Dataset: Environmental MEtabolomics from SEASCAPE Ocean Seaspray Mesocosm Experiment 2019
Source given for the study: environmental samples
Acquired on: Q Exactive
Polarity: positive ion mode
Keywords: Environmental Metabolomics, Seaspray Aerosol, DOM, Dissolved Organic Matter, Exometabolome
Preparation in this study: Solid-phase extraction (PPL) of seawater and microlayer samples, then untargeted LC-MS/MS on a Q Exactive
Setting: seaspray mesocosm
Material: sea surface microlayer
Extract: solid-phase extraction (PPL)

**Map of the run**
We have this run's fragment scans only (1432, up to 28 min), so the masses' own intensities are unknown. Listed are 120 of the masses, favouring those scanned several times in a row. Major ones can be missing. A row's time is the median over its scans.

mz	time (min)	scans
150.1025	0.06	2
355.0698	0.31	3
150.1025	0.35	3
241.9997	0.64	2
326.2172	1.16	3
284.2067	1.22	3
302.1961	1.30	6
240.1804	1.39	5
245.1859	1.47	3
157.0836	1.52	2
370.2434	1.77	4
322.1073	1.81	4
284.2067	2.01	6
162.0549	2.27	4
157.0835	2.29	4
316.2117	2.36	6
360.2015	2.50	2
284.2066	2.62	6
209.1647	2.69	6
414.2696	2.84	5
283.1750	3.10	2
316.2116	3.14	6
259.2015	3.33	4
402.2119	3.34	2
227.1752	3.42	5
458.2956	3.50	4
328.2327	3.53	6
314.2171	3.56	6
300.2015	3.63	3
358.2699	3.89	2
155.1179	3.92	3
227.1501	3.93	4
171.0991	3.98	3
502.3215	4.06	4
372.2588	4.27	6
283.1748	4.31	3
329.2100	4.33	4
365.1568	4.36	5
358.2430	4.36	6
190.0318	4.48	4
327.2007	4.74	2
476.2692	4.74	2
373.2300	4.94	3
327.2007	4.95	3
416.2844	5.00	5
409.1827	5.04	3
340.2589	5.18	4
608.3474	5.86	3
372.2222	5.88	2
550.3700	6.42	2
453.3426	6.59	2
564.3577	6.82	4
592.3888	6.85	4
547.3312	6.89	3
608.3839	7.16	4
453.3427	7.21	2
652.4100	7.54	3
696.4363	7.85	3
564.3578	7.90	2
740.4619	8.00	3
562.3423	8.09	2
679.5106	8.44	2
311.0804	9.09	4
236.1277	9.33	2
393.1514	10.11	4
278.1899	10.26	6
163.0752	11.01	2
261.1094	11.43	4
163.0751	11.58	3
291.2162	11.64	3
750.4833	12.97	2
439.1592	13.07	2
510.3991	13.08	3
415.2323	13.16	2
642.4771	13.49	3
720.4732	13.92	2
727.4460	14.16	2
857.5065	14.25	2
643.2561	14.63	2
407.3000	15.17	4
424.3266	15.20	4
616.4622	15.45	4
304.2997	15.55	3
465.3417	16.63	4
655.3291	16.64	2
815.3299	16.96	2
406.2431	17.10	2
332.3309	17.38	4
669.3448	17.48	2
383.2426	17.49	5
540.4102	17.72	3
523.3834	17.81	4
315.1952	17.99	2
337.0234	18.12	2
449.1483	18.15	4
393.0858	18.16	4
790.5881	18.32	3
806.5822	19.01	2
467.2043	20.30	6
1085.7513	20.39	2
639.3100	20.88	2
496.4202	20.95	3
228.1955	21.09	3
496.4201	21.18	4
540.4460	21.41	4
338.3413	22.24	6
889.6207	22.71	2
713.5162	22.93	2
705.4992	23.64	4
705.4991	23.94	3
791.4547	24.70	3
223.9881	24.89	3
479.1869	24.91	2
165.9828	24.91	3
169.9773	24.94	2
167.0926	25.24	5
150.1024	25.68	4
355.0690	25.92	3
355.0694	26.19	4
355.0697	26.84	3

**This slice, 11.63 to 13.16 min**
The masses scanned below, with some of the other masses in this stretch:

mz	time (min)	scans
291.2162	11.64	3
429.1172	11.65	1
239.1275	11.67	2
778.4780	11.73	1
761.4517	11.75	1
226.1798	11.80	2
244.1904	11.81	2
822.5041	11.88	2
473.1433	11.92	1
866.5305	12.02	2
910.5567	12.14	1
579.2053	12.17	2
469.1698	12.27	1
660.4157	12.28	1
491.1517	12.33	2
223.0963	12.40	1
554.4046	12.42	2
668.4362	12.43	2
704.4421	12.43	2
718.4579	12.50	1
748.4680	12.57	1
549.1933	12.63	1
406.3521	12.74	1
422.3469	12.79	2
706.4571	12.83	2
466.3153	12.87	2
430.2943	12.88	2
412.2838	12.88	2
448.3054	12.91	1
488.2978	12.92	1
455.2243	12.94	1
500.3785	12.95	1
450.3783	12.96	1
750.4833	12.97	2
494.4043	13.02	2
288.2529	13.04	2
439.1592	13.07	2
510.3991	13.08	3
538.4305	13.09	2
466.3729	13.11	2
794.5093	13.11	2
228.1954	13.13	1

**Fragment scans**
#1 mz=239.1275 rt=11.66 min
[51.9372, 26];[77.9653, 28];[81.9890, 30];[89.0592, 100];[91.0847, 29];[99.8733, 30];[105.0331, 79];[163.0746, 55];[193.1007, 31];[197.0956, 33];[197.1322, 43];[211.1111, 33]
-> Ion formula probably C13H19O4+.

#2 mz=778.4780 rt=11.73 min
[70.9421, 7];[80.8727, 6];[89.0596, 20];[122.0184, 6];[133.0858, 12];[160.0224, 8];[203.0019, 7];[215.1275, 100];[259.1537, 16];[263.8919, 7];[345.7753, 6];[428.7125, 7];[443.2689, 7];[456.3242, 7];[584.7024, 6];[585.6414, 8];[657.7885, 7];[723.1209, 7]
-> Likely formula C35H68O17 ([M+NH4]+, ion C35H72NO17+). This scan alone may not settle the call. (p = 0.92).
Assigned peaks: 259.1537: C13H23O5+ | 215.1275: C11H19O4+ | 133.0858: C6H13O3+ | 89.0596: C4H9O2+
Ranked candidates for C35H68O17 [M+NH4]+: O=C(O)CCCCCCCC(=O)OCCOCCOCCOCCOCCOCCOCCOCCOCCOCCOCCOCCOCCO (in silico) 0.19 | other 0.81

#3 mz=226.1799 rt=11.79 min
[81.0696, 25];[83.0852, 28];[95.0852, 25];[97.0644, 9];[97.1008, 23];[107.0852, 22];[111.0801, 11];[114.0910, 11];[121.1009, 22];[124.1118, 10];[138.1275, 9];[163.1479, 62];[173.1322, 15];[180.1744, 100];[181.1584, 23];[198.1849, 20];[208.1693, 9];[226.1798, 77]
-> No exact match. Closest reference: Brassylic acid, O=C(O)CCCCCCCCCCCC(=O)O ([M+H-H2O]+ 227.1642), shifted by -0.9840 (+HN -O). Ion formula C13H24NO2+. The formula is firmer than the structure.
Assigned peaks: 226.1798: C13H24NO2+ precursor | 208.1693: C13H22NO+ (loss of H2O) | 181.1584: C12H21O+ (loss of CH3NO) | 180.1744: C12H22N+ (loss of CH2O2) | 173.1322: C13H17+ (loss of 2 H2O + NH3) | 163.1479: C12H19+ (loss of CH5NO2) | 138.1275: C9H16N+ (loss of C4H8O2) | 124.1118: C8H14N+ | 121.1009: C9H13+ | 114.0910: C6H12NO+ | 111.0801: C7H11O+ | 107.0852: C8H11+ | 97.1008: C7H13+ | 97.0644: C6H9O+ | 95.0852: C7H11+ | 83.0852: C6H11+ | 81.0696: C6H9+

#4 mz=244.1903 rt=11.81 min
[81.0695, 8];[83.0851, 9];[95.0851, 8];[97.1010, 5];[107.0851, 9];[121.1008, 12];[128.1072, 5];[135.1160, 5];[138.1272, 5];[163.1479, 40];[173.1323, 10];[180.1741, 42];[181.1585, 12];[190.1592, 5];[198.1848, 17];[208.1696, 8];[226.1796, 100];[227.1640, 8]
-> Likely formula C13H25NO3 ([M+H]+, ion C13H26NO3+). (p = 0.97). Class: Fatty Acyls.
Assigned peaks: 227.1640: C13H23O3+ (loss of NH3) | 226.1796: C13H24NO2+ (loss of H2O) | 208.1696: C13H22NO+ (loss of 2 H2O) | 198.1848: C12H24NO+ (loss of CH2O2) | 190.1592: C13H20N+ (loss of 3 H2O) | 181.1585: C12H21O+ (loss of CH5NO2) | 180.1741: C12H22N+ (loss of CH2O2 + H2O) | 173.1323: C13H17+ | 163.1479: C12H19+ | 138.1272: C9H16N+ | 135.1160: C10H15+ | 128.1072: C7H14NO+ | 121.1008: C9H13+ | 107.0851: C8H11+ | 97.1010: C7H13+ | 95.0851: C7H11+ | 83.0851: C6H11+ | 81.0695: C6H9+
Ranked candidates for C13H25NO3 [M+H]+: 13-amino-13-oxotridecanoic acid, NC(=O)CCCCCCCCCCCC(=O)O (in silico) 0.21 | other 0.79

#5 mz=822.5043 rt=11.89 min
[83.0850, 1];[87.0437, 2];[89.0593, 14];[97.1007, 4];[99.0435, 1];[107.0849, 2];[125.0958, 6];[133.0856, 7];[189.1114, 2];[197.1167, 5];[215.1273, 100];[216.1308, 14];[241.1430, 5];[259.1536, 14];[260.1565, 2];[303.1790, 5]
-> Likely formula C37H72O18 ([M+NH4]+, ion C37H76NO18+). (p = 0.94).
Assigned peaks: 303.1790: C15H27O6+ | 259.1536: C13H23O5+ | 241.1430: C13H21O4+ | 215.1273: C11H19O4+ | 197.1167: C11H17O3+ | 133.0856: C6H13O3+ | 125.0958: C8H13O+ | 89.0593: C4H9O2+
Ranked candidates for C37H72O18 [M+NH4]+: O=C(O)CCCCCCCC(=O)OCCOCCOCCOCCOCCOCCOCCOCCOCCOCCOCCOCCOCCOCCO (in silico) 0.17 | other 0.83

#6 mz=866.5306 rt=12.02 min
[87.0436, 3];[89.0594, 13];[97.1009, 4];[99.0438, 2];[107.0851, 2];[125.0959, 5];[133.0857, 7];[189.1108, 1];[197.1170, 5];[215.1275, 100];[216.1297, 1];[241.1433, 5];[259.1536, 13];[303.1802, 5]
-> Likely formula C39H76O19 ([M+NH4]+, ion C39H80NO19+). (p = 0.96).
Assigned peaks: 303.1802: C15H27O6+ | 259.1536: C13H23O5+ | 241.1433: C13H21O4+ | 215.1275: C11H19O4+ | 197.1170: C11H17O3+ | 133.0857: C6H13O3+ | 125.0959: C8H13O+ | 89.0594: C4H9O2+
Ranked candidates for C39H76O19 [M+NH4]+: O=C(O)CCCCCCCC(=O)OCCOCCOCCOCCOCCOCCOCCOCCOCCOCCOCCOCCOCCOCCOCCO (in silico) 0.20 | other 0.80

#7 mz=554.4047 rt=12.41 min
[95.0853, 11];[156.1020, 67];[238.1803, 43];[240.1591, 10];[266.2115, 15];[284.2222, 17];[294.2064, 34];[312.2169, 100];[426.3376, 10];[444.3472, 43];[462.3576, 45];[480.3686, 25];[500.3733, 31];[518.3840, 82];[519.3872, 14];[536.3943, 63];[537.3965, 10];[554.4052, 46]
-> Ion formula C31H56NO7+; adduct and structure open. (p = 0.91).
Assigned peaks: 554.4052: C31H56NO7+ precursor | 536.3943: C31H54NO6+ (loss of H2O) | 518.3840: C31H52NO5+ (loss of 2 H2O) | 500.3733: C31H50NO4+ (loss of 3 H2O) | 480.3686: C28H50NO5+ (loss of C3H6O2) | 462.3576: C28H48NO4+ (loss of C3H8O3) | 444.3472: C28H46NO3+ | 312.2169: C17H30NO4+ | 294.2064: C17H28NO3+ | 284.2222: C16H30NO3+ | 266.2115: C16H28NO2+ | 240.1591: C13H22NO3+ | 238.1803: C14H24NO2+ | 156.1020: C8H14NO2+ | 95.0853: C7H11+

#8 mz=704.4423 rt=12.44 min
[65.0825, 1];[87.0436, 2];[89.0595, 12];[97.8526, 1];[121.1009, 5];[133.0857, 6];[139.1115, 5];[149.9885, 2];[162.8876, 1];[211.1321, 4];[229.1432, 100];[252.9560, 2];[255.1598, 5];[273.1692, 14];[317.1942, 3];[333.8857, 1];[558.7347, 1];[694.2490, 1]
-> Likely formula C32H62O15 ([M+NH4]+, ion C32H66NO15+). (p = 0.93).
Assigned peaks: 273.1692: C14H25O5+ | 229.1432: C12H21O4+ | 211.1321: C12H19O3+ | 139.1115: C9H15O+ | 133.0857: C6H13O3+ | 121.1009: C9H13+ | 89.0595: C4H9O2+
Ranked candidates for C32H62O15 [M+NH4]+: O=C(O)CCCCCCCCC(=O)OCCOCCOCCOCCOCCOCCOCCOCCOCCOCCOCCO (in silico) 0.12 | O=C(CCCCCCCCC(=O)OCCOCCOCCOCCOCCOCCO)OCCOCCOCCOCCOCCO (in silico) 0.04 | other 0.84

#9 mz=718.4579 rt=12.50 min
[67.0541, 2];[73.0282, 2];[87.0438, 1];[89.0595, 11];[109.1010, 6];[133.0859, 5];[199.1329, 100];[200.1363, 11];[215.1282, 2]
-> Likely formula C33H64O15 ([M+NH4]+, ion C33H68NO15+). (p = 0.74).
Assigned peaks: 199.1329: C11H19O3+ | 133.0859: C6H13O3+ | 109.1010: C8H13+ | 89.0595: C4H9O2+

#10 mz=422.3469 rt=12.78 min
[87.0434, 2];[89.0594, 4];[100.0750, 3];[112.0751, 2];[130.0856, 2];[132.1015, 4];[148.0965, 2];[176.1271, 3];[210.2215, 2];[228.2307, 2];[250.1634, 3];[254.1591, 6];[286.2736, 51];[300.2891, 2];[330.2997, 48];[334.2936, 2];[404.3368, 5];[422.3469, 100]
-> Ion formula C22H48NO6+; adduct and structure open. (p = 0.97).
Assigned peaks: 422.3469: C22H48NO6+ precursor | 404.3368: C22H46NO5+ (loss of H2O) | 330.2997: C19H40NO3+ (loss of C3H8O3) | 300.2891: C18H38NO2+ | 286.2736: C17H36NO2+ | 254.1591: C10H24NO6+ | 250.1634: C11H24NO5+ | 176.1271: C8H18NO3+ | 148.0965: C6H14NO3+ | 132.1015: C6H14NO2+ | 100.0750: C5H10NO+

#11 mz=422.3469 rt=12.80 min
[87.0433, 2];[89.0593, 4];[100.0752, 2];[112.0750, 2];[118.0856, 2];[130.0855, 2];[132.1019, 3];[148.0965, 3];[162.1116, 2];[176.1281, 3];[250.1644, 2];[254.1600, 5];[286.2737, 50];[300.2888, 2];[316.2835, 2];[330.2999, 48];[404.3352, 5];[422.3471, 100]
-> Ion formula C22H48NO6+; adduct and structure open. (p = 0.97).
Assigned peaks: 422.3471: C22H48NO6+ precursor | 404.3352: C22H46NO5+ (loss of H2O) | 330.2999: C19H40NO3+ (loss of C3H8O3) | 286.2737: C17H36NO2+ | 254.1600: C10H24NO6+ | 250.1644: C11H24NO5+ | 176.1281: C8H18NO3+ | 148.0965: C6H14NO3+ | 132.1019: C6H14NO2+ | 100.0752: C5H10NO+

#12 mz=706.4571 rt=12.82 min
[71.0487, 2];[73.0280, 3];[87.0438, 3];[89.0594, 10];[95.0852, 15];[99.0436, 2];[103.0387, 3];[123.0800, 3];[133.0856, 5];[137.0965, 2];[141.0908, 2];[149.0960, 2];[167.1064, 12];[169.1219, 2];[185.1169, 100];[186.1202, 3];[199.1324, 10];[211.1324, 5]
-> Candidate ion formulas, none certain: C32H68NO15+ 0.51. Top candidate: [M+NH4]+ of C32H64O15. If C32H68NO15+: assigned product ions: 211.1324 C12H19O3+, 199.1324 C11H19O3+, 185.1169 C10H17O3+, 167.1064 C10H15O2+, 133.0856 C6H13O3+, 95.0852 C7H11+, 89.0594 C4H9O2+.

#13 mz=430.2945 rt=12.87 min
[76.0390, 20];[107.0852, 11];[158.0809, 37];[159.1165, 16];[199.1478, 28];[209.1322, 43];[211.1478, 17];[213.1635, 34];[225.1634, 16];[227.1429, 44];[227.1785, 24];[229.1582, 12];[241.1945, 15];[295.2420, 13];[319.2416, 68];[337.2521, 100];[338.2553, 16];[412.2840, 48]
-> Putatively glycocholic acid (C26H43NO6, [M+H-2H2O]+): CC(CCC(=O)NCC(=O)O)C1CCC2C3C(O)CC4CC(O)CCC4(C)C3CC(O)C12C. Compound class: Lipids and lipid-like molecules / Steroids and steroid derivatives.
Assigned peaks: 412.2840: C26H38NO3+ (loss of H2O) | 337.2521: C24H33O+ (loss of C2H7NO3) | 319.2416: C24H31+ | 295.2420: C22H31+ | 241.1945: C18H25+ | 229.1582: C16H21O+ | 227.1785: C17H23+ | 227.1429: C16H19O+ | 225.1634: C17H21+ | 213.1635: C16H21+ | 211.1478: C16H19+ | 209.1322: C16H17+ | 199.1478: C15H19+ | 159.1165: C12H15+ | 158.0809: C7H12NO3+ (piece *C(C)CCC(=O)NCC(=O)O) | 107.0852: C8H11+

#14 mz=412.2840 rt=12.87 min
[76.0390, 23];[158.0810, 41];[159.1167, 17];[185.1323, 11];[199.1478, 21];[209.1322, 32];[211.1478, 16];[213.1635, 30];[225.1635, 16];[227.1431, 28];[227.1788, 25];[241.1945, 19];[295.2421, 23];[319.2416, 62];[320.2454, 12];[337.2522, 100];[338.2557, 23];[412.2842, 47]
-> Ion formula C26H38NO3+; adduct and structure open. (p = 0.99). Class: Steroids and steroid derivatives.
Assigned peaks: 412.2842: C26H38NO3+ precursor | 337.2522: C24H33O+ (loss of C2H5NO2) | 319.2416: C24H31+ (loss of C2H7NO3) | 295.2421: C22H31+ | 241.1945: C18H25+ | 227.1788: C17H23+ | 227.1431: C16H19O+ | 225.1635: C17H21+ | 213.1635: C16H21+ | 211.1478: C16H19+ | 209.1322: C16H17+ | 199.1478: C15H19+ | 185.1323: C14H17+ | 159.1167: C12H15+ | 158.0810: C7H12NO3+ | 76.0390: C2H6NO2+

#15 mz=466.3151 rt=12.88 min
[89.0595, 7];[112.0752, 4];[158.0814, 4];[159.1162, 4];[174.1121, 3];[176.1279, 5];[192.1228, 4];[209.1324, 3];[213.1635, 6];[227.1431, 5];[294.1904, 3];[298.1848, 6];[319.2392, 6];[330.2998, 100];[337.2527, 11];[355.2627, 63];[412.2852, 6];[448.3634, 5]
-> Appears at about the same time as scan 13, and together they fit one molecule, C26H43NO6, as [M+H-2H2O]+ there and [M+H]+ here. From this scan alone: Likely CC(CCC(=O)O)C1CCC2C3C(O)CC4CC(NCC(=O)O)CCC4(C)C3CC(O)C12C or a close isomer (C26H43NO6, [M+H]+). (p = 0.79). Class: Steroids and steroid derivatives.
Assigned peaks: 355.2627: C24H35O2+ | 337.2527: C24H33O+ | 330.2998: C19H40NO3+ | 227.1431: C16H19O+ | 213.1635: C16H21+ | 176.1279: C8H18NO3+
Ranked candidates for C26H43NO6 [M+H]+: CC(CCC(=O)O)C1CCC2C3C(O)CC4CC(NCC(=O)O)CCC4(C)C3CC(O)C12C 0.26 | CC(CCC(=O)O)C1CCC2C3C(O)CC4CC(OC(=O)CN)CCC4(C)C3CC(O)C12C 0.06 | other 0.68

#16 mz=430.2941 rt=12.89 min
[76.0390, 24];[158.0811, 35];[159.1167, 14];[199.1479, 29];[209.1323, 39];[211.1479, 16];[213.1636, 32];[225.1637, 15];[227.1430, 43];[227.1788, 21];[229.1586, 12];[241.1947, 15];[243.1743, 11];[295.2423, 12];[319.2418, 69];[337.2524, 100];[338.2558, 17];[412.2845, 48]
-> Putatively glycocholic acid (C26H43NO6, [M+H-2H2O]+): CC(CCC(=O)NCC(=O)O)C1CCC2C3C(O)CC4CC(O)CCC4(C)C3CC(O)C12C. Belongs to Lipids and lipid-like molecules / Steroids and steroid derivatives.
Assigned peaks: 412.2845: C26H38NO3+ (loss of H2O) | 337.2524: C24H33O+ (loss of C2H7NO3) | 319.2418: C24H31+ | 295.2423: C22H31+ | 243.1743: C17H23O+ | 241.1947: C18H25+ | 229.1586: C16H21O+ | 227.1788: C17H23+ | 227.1430: C16H19O+ | 225.1637: C17H21+ | 213.1636: C16H21+ | 211.1479: C16H19+ | 209.1323: C16H17+ | 199.1479: C15H19+ | 159.1167: C12H15+ | 158.0811: C7H12NO3+ (piece *C(C)CCC(=O)NCC(=O)O) | 76.0390: C2H6NO2+

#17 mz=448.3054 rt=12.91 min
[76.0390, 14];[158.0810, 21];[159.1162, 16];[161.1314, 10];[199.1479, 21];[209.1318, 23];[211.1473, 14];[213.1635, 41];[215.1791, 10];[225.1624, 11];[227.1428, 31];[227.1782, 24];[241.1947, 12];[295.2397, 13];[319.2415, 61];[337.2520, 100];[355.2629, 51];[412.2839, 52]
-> Appears at about the same time as scan 13, and the two masses fit one molecule, C26H43NO6, as [M+H-2H2O]+ there and [M+H-H2O]+ here. Putatively glycocholic acid (C26H43NO6, [M+H-H2O]+): CC(CCC(=O)NCC(=O)O)C1CCC2C3C(O)CC4CC(O)CCC4(C)C3CC(O)C12C. Compound class: Lipids and lipid-like molecules / Steroids and steroid derivatives.
Assigned peaks: 412.2839: C26H38NO3+ (loss of 2 H2O) | 355.2629: C24H35O2+ (loss of C2H7NO3) | 337.2520: C24H33O+ | 319.2415: C24H31+ | 241.1947: C18H25+ | 227.1782: C17H23+ | 227.1428: C16H19O+ | 225.1624: C17H21+ | 213.1635: C16H21+ | 211.1473: C16H19+ | 209.1318: C16H17+ | 199.1479: C15H19+ | 161.1314: C12H17+ | 159.1162: C12H15+ | 158.0810: C7H12NO3+ (piece *C(C)CCC(=O)NCC(=O)O) | 76.0390: C2H6NO2+

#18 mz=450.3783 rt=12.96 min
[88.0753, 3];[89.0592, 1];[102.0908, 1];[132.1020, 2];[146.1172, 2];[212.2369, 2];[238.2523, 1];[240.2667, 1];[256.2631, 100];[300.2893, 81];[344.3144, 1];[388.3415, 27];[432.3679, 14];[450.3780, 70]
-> Likely formula C24H51NO6 ([M+H]+, ion C24H52NO6+). (p = 0.96).
Assigned peaks: 450.3780: C24H52NO6+ precursor | 432.3679: C24H50NO5+ (loss of H2O) | 388.3415: C22H46NO4+ (loss of C2H6O2) | 300.2893: C18H38NO2+ | 256.2631: C16H34NO+
Ranked candidates for C24H51NO6 [M+H]+: CCCCCCCCCCCCN(CCOCCOCCO)CCOCCOCCO 0.16 | CCCCCCCCCCCCN(CCOCCO)CCOCCOCCOCCO (in silico) 0.15 | other 0.69

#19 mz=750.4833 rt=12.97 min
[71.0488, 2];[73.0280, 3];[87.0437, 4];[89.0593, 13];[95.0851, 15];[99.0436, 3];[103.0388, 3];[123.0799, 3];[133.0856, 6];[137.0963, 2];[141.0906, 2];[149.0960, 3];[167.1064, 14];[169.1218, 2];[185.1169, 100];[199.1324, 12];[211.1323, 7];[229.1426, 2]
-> Candidate ion formulas, none certain: C34H72NO16+ 0.35. Small ions: 167.1064 C10H15O2+, 133.0856 C6H13O3+, 95.0851 C7H11+, 89.0593 C4H9O2+.

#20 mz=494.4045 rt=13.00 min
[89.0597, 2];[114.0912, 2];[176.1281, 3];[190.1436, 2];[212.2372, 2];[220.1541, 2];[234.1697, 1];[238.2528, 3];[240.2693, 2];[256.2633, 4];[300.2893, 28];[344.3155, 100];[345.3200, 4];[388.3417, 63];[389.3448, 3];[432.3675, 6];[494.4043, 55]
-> Ion formula C26H56NO7+; adduct and structure open. (p = 0.97).
Assigned peaks: 494.4043: C26H56NO7+ precursor | 432.3675: C24H50NO5+ (loss of C2H6O2) | 388.3417: C22H46NO4+ | 344.3155: C20H42NO3+ | 300.2893: C18H38NO2+ | 256.2633: C16H34NO+

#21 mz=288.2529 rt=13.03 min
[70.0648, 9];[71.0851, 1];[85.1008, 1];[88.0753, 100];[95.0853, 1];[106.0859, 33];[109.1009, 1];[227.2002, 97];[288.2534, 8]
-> Putatively Lauryl diethanolamide (C16H33NO3, [M+H]+): CCCCCCCCCCCC(=O)N(CCO)CCO Branching and double-bond position are not determined by this spectrum. (Lipids and lipid-like molecules > Fatty Acyls).
Assigned peaks: 288.2534: C16H34NO3+ precursor | 227.2002: C14H27O2+ (loss of C2H7NO) | 109.1009: C8H13+ | 106.0859: C4H12NO2+ | 95.0853: C7H11+ | 88.0753: C4H10NO+ | 85.1008: C6H13+ | 71.0851: C5H11+ | 70.0648: C4H8N+

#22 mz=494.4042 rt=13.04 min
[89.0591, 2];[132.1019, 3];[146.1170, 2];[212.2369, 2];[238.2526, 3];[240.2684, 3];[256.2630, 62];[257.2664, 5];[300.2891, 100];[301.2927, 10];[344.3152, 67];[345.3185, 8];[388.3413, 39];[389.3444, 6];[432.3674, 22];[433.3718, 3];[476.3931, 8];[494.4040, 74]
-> Likely formula C26H55NO7 ([M+H]+, ion C26H56NO7+). (p = 0.93).
Assigned peaks: 494.4040: C26H56NO7+ precursor | 476.3931: C26H54NO6+ (loss of H2O) | 432.3674: C24H50NO5+ (loss of C2H6O2) | 388.3413: C22H46NO4+ | 344.3152: C20H42NO3+ | 300.2891: C18H38NO2+ | 256.2630: C16H34NO+
Ranked candidates for C26H55NO7 [M+H]+: CCCCCCCCCCCCN(CCOCCOCCO)CCOCCOCCOCCO (in silico) 0.22 | other 0.78

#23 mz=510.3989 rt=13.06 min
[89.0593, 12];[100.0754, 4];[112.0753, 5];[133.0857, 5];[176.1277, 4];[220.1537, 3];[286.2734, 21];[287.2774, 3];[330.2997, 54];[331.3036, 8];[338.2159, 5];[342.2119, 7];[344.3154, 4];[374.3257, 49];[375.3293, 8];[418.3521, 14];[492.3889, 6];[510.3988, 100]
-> Ion formula probably C26H56NO8+. The call may need more than this one scan. (p = 0.68).
Assigned peaks: 510.3988: C26H56NO8+ precursor | 492.3889: C26H54NO7+ (loss of H2O) | 418.3521: C23H48NO5+ (loss of C3H8O3) | 374.3257: C21H44NO4+ | 344.3154: C20H42NO3+ | 342.2119: C14H32NO8+ | 338.2159: C15H32NO7+ | 330.2997: C19H40NO3+ | 286.2734: C17H36NO2+ | 220.1537: C10H22NO4+ | 176.1277: C8H18NO3+ | 133.0857: C6H13O3+ | 89.0593: C4H9O2+

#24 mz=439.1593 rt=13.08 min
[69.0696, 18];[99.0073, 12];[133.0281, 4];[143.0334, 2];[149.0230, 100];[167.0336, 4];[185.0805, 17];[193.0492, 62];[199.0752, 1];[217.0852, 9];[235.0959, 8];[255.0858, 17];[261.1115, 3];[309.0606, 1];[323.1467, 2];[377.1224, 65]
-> Ion formula C21H27O10+; adduct and structure open. (p = 0.97).
Assigned peaks: 377.1224: C19H21O8+ (loss of C2H6O2) | 255.0858: C12H15O6+ | 235.0959: C13H15O4+ | 217.0852: C13H13O3+ | 193.0492: C10H9O4+ | 185.0805: C9H13O4+ | 167.0336: C8H7O4+ | 149.0230: C8H5O3+ | 133.0281: C8H5O2+ | 99.0073: C4H3O3+ | 69.0696: C5H9+

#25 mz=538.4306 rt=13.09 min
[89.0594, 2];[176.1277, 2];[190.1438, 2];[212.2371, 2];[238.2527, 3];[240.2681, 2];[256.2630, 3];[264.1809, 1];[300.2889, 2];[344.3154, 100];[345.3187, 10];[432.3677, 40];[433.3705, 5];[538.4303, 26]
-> Likely formula C28H59NO8 ([M+H]+, ion C28H60NO8+). (p = 0.79).
Assigned peaks: 538.4303: C28H60NO8+ precursor | 432.3677: C24H50NO5+ | 344.3154: C20H42NO3+
Ranked candidates for C28H59NO8 [M+H]+: CCCCCCCCCCCCN(CCOCCOCCOCCO)CCOCCOCCOCCO 0.17 | CCCCCCCCCCCCN(CCOCCOCCO)CCOCCOCCOCCOCCO (in silico) 0.15 | other 0.68

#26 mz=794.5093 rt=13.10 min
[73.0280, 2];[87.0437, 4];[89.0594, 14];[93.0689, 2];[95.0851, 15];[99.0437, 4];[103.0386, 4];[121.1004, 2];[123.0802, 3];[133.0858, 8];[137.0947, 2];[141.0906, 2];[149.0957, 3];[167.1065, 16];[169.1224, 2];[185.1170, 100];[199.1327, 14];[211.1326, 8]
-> Small ions: 167.1065 C10H15O2+, 133.0858 C6H13O3+, 95.0851 C7H11+, 89.0594 C4H9O2+.

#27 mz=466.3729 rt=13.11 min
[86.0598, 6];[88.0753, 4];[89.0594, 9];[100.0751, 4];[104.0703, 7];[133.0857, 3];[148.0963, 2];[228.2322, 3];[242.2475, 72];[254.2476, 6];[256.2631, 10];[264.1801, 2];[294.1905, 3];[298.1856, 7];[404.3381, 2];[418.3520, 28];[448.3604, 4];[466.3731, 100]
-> Ion formula probably C24H52NO7+. The call may need more than this one scan. (p = 0.69).
Assigned peaks: 466.3731: C24H52NO7+ precursor | 418.3520: C23H48NO5+ (loss of CH4O2) | 298.1856: C12H28NO7+ | 294.1905: C13H28NO6+ | 256.2631: C16H34NO+ | 254.2476: C16H32NO+ | 242.2475: C15H32NO+ | 228.2322: C14H30NO+

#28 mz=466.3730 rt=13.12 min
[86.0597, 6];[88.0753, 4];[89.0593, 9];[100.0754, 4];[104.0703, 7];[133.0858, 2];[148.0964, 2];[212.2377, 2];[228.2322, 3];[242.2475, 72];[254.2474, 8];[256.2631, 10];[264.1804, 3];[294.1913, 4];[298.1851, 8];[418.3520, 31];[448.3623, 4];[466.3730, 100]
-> Ion formula probably C24H52NO7+. The call may need more than this one scan. (p = 0.68).
Assigned peaks: 466.3730: C24H52NO7+ precursor | 448.3623: C24H50NO6+ (loss of H2O) | 418.3520: C23H48NO5+ (loss of CH4O2) | 298.1851: C12H28NO7+ | 294.1913: C13H28NO6+ | 256.2631: C16H34NO+ | 254.2474: C16H32NO+ | 242.2475: C15H32NO+

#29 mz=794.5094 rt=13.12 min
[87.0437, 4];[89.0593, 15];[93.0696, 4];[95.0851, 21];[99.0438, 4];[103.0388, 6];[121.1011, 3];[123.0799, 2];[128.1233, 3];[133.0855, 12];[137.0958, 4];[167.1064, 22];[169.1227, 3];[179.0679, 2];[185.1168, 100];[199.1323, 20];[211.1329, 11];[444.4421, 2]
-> Ion formula probably C36H76NO17+. The call may need more than this one scan. (p = 0.56).
Assigned peaks: 211.1329: C12H19O3+ | 199.1323: C11H19O3+ | 185.1168: C10H17O3+ | 167.1064: C10H15O2+ | 137.0958: C9H13O+ | 133.0855: C6H13O3+ | 103.0388: C4H7O3+ | 95.0851: C7H11+ | 89.0593: C4H9O2+ | 87.0437: C4H7O2+
Ranked candidates for C36H72O17 [M+NH4]+: CCCCCC(=O)OCCOCCOCCOCCOCCOCCOCCOCCOCCOCCOCCOCCOCCOCCOCCO (in silico) 0.08 | CCC(C)(C)C(=O)OCCOCCOCCOCCOCCOCCOCCOCCOCCOCCOCCOCCOCCOCCOCCO 0.04 | other 0.88

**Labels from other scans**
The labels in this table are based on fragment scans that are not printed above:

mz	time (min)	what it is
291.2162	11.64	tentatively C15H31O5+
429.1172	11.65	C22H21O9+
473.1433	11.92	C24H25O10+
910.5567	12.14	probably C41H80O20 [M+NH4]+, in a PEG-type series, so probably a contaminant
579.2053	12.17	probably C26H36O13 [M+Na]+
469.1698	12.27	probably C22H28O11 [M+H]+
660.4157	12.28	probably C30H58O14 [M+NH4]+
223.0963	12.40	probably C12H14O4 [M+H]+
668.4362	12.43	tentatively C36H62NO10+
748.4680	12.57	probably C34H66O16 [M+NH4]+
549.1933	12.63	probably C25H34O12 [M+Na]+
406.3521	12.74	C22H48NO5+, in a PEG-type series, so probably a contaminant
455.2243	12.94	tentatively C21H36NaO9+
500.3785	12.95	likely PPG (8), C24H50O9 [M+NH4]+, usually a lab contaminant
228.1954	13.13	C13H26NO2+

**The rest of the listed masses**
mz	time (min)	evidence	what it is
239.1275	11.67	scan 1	tentatively C13H19O4+
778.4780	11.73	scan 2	probably C35H68O17 [M+NH4]+, in a PEG-type series, so probably a contaminant
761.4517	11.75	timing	probably [M+H]+ of the molecule that gives 778.4780 (C35H68O17), in a PEG-type series, so probably a contaminant
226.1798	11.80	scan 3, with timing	probably [M+H-H2O]+ of the molecule that gives 244.1904 (C13H25NO3)
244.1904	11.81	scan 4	probably C13H25NO3 [M+H]+
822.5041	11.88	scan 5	probably C37H72O18 [M+NH4]+, in a PEG-type series, so probably a contaminant
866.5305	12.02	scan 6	probably C39H76O19 [M+NH4]+, in a PEG-type series, so probably a contaminant
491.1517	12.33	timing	probably [M+Na]+ of the molecule that gives 469.1698 (C22H28O11)
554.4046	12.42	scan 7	C31H56NO7+
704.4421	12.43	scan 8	probably C32H62O15 [M+NH4]+
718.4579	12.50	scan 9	probably C33H64O15 [M+NH4]+
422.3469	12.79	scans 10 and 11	C22H48NO6+, in a PEG-type series, so probably a contaminant
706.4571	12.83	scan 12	no label
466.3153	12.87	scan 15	likely CC(CCC(=O)O)C1CCC2C3C(O)CC4CC(NCC(=O)O)CCC4(C)C3CC(O)C12C or an isomer, C26H43NO6 [M+H]+
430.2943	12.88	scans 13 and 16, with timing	putatively glycocholic acid, C26H43NO6 [M+H-2H2O]+, though it may just be [M+H-2H2O]+ of the molecule that gives 466.3153 (C26H43NO6)
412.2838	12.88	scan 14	C26H38NO3+
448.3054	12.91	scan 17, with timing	putatively glycocholic acid, C26H43NO6 [M+H-H2O]+, though it may just be [M+H-H2O]+ of the molecule that gives 466.3153 (C26H43NO6)
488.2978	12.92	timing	probably [M+Na]+ of the molecule that gives 466.3153 (C26H43NO6)
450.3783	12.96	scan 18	probably C24H51NO6 [M+H]+, in a PEG-type series, so probably a contaminant
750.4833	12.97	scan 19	no label
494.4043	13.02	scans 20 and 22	probably C26H55NO7 [M+H]+, in a PEG-type series, so probably a contaminant
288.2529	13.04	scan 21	putatively Lauryl diethanolamide or an isomer, C16H33NO3 [M+H]+, usually a lab contaminant
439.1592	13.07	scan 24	C21H27O10+
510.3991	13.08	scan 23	tentatively C26H56NO8+, in a PEG-type series, so probably a contaminant
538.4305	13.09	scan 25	probably C28H59NO8 [M+H]+, in a PEG-type series, so probably a contaminant
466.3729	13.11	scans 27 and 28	tentatively C24H52NO7+, in a PEG-type series, so probably a contaminant
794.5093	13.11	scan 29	tentatively C36H76NO17+

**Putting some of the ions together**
- At 11.73 min, 2 masses probably come from one molecule, C35H68O17, in a PEG-type series, so probably a contaminant: 778.4780 [M+NH4]+ and 761.4517 [M+H]+.
- At 11.81 min, 2 masses probably come from one molecule, C13H25NO3: 244.1904 [M+H]+ and 226.1798 [M+H-H2O]+.
- At 12.27 min, 2 masses probably come from one molecule, C22H28O11: 469.1698 [M+H]+ and 491.1517 [M+Na]+.
- At 12.87 min, 2 masses probably come from one molecule, likely CC(CCC(=O)O)C1CCC2C3C(O)CC4CC(NCC(=O)O)CCC4(C)C3CC(O)C12C or an isomer (C26H43NO6): 466.3153 [M+H]+ and 488.2978 [M+Na]+.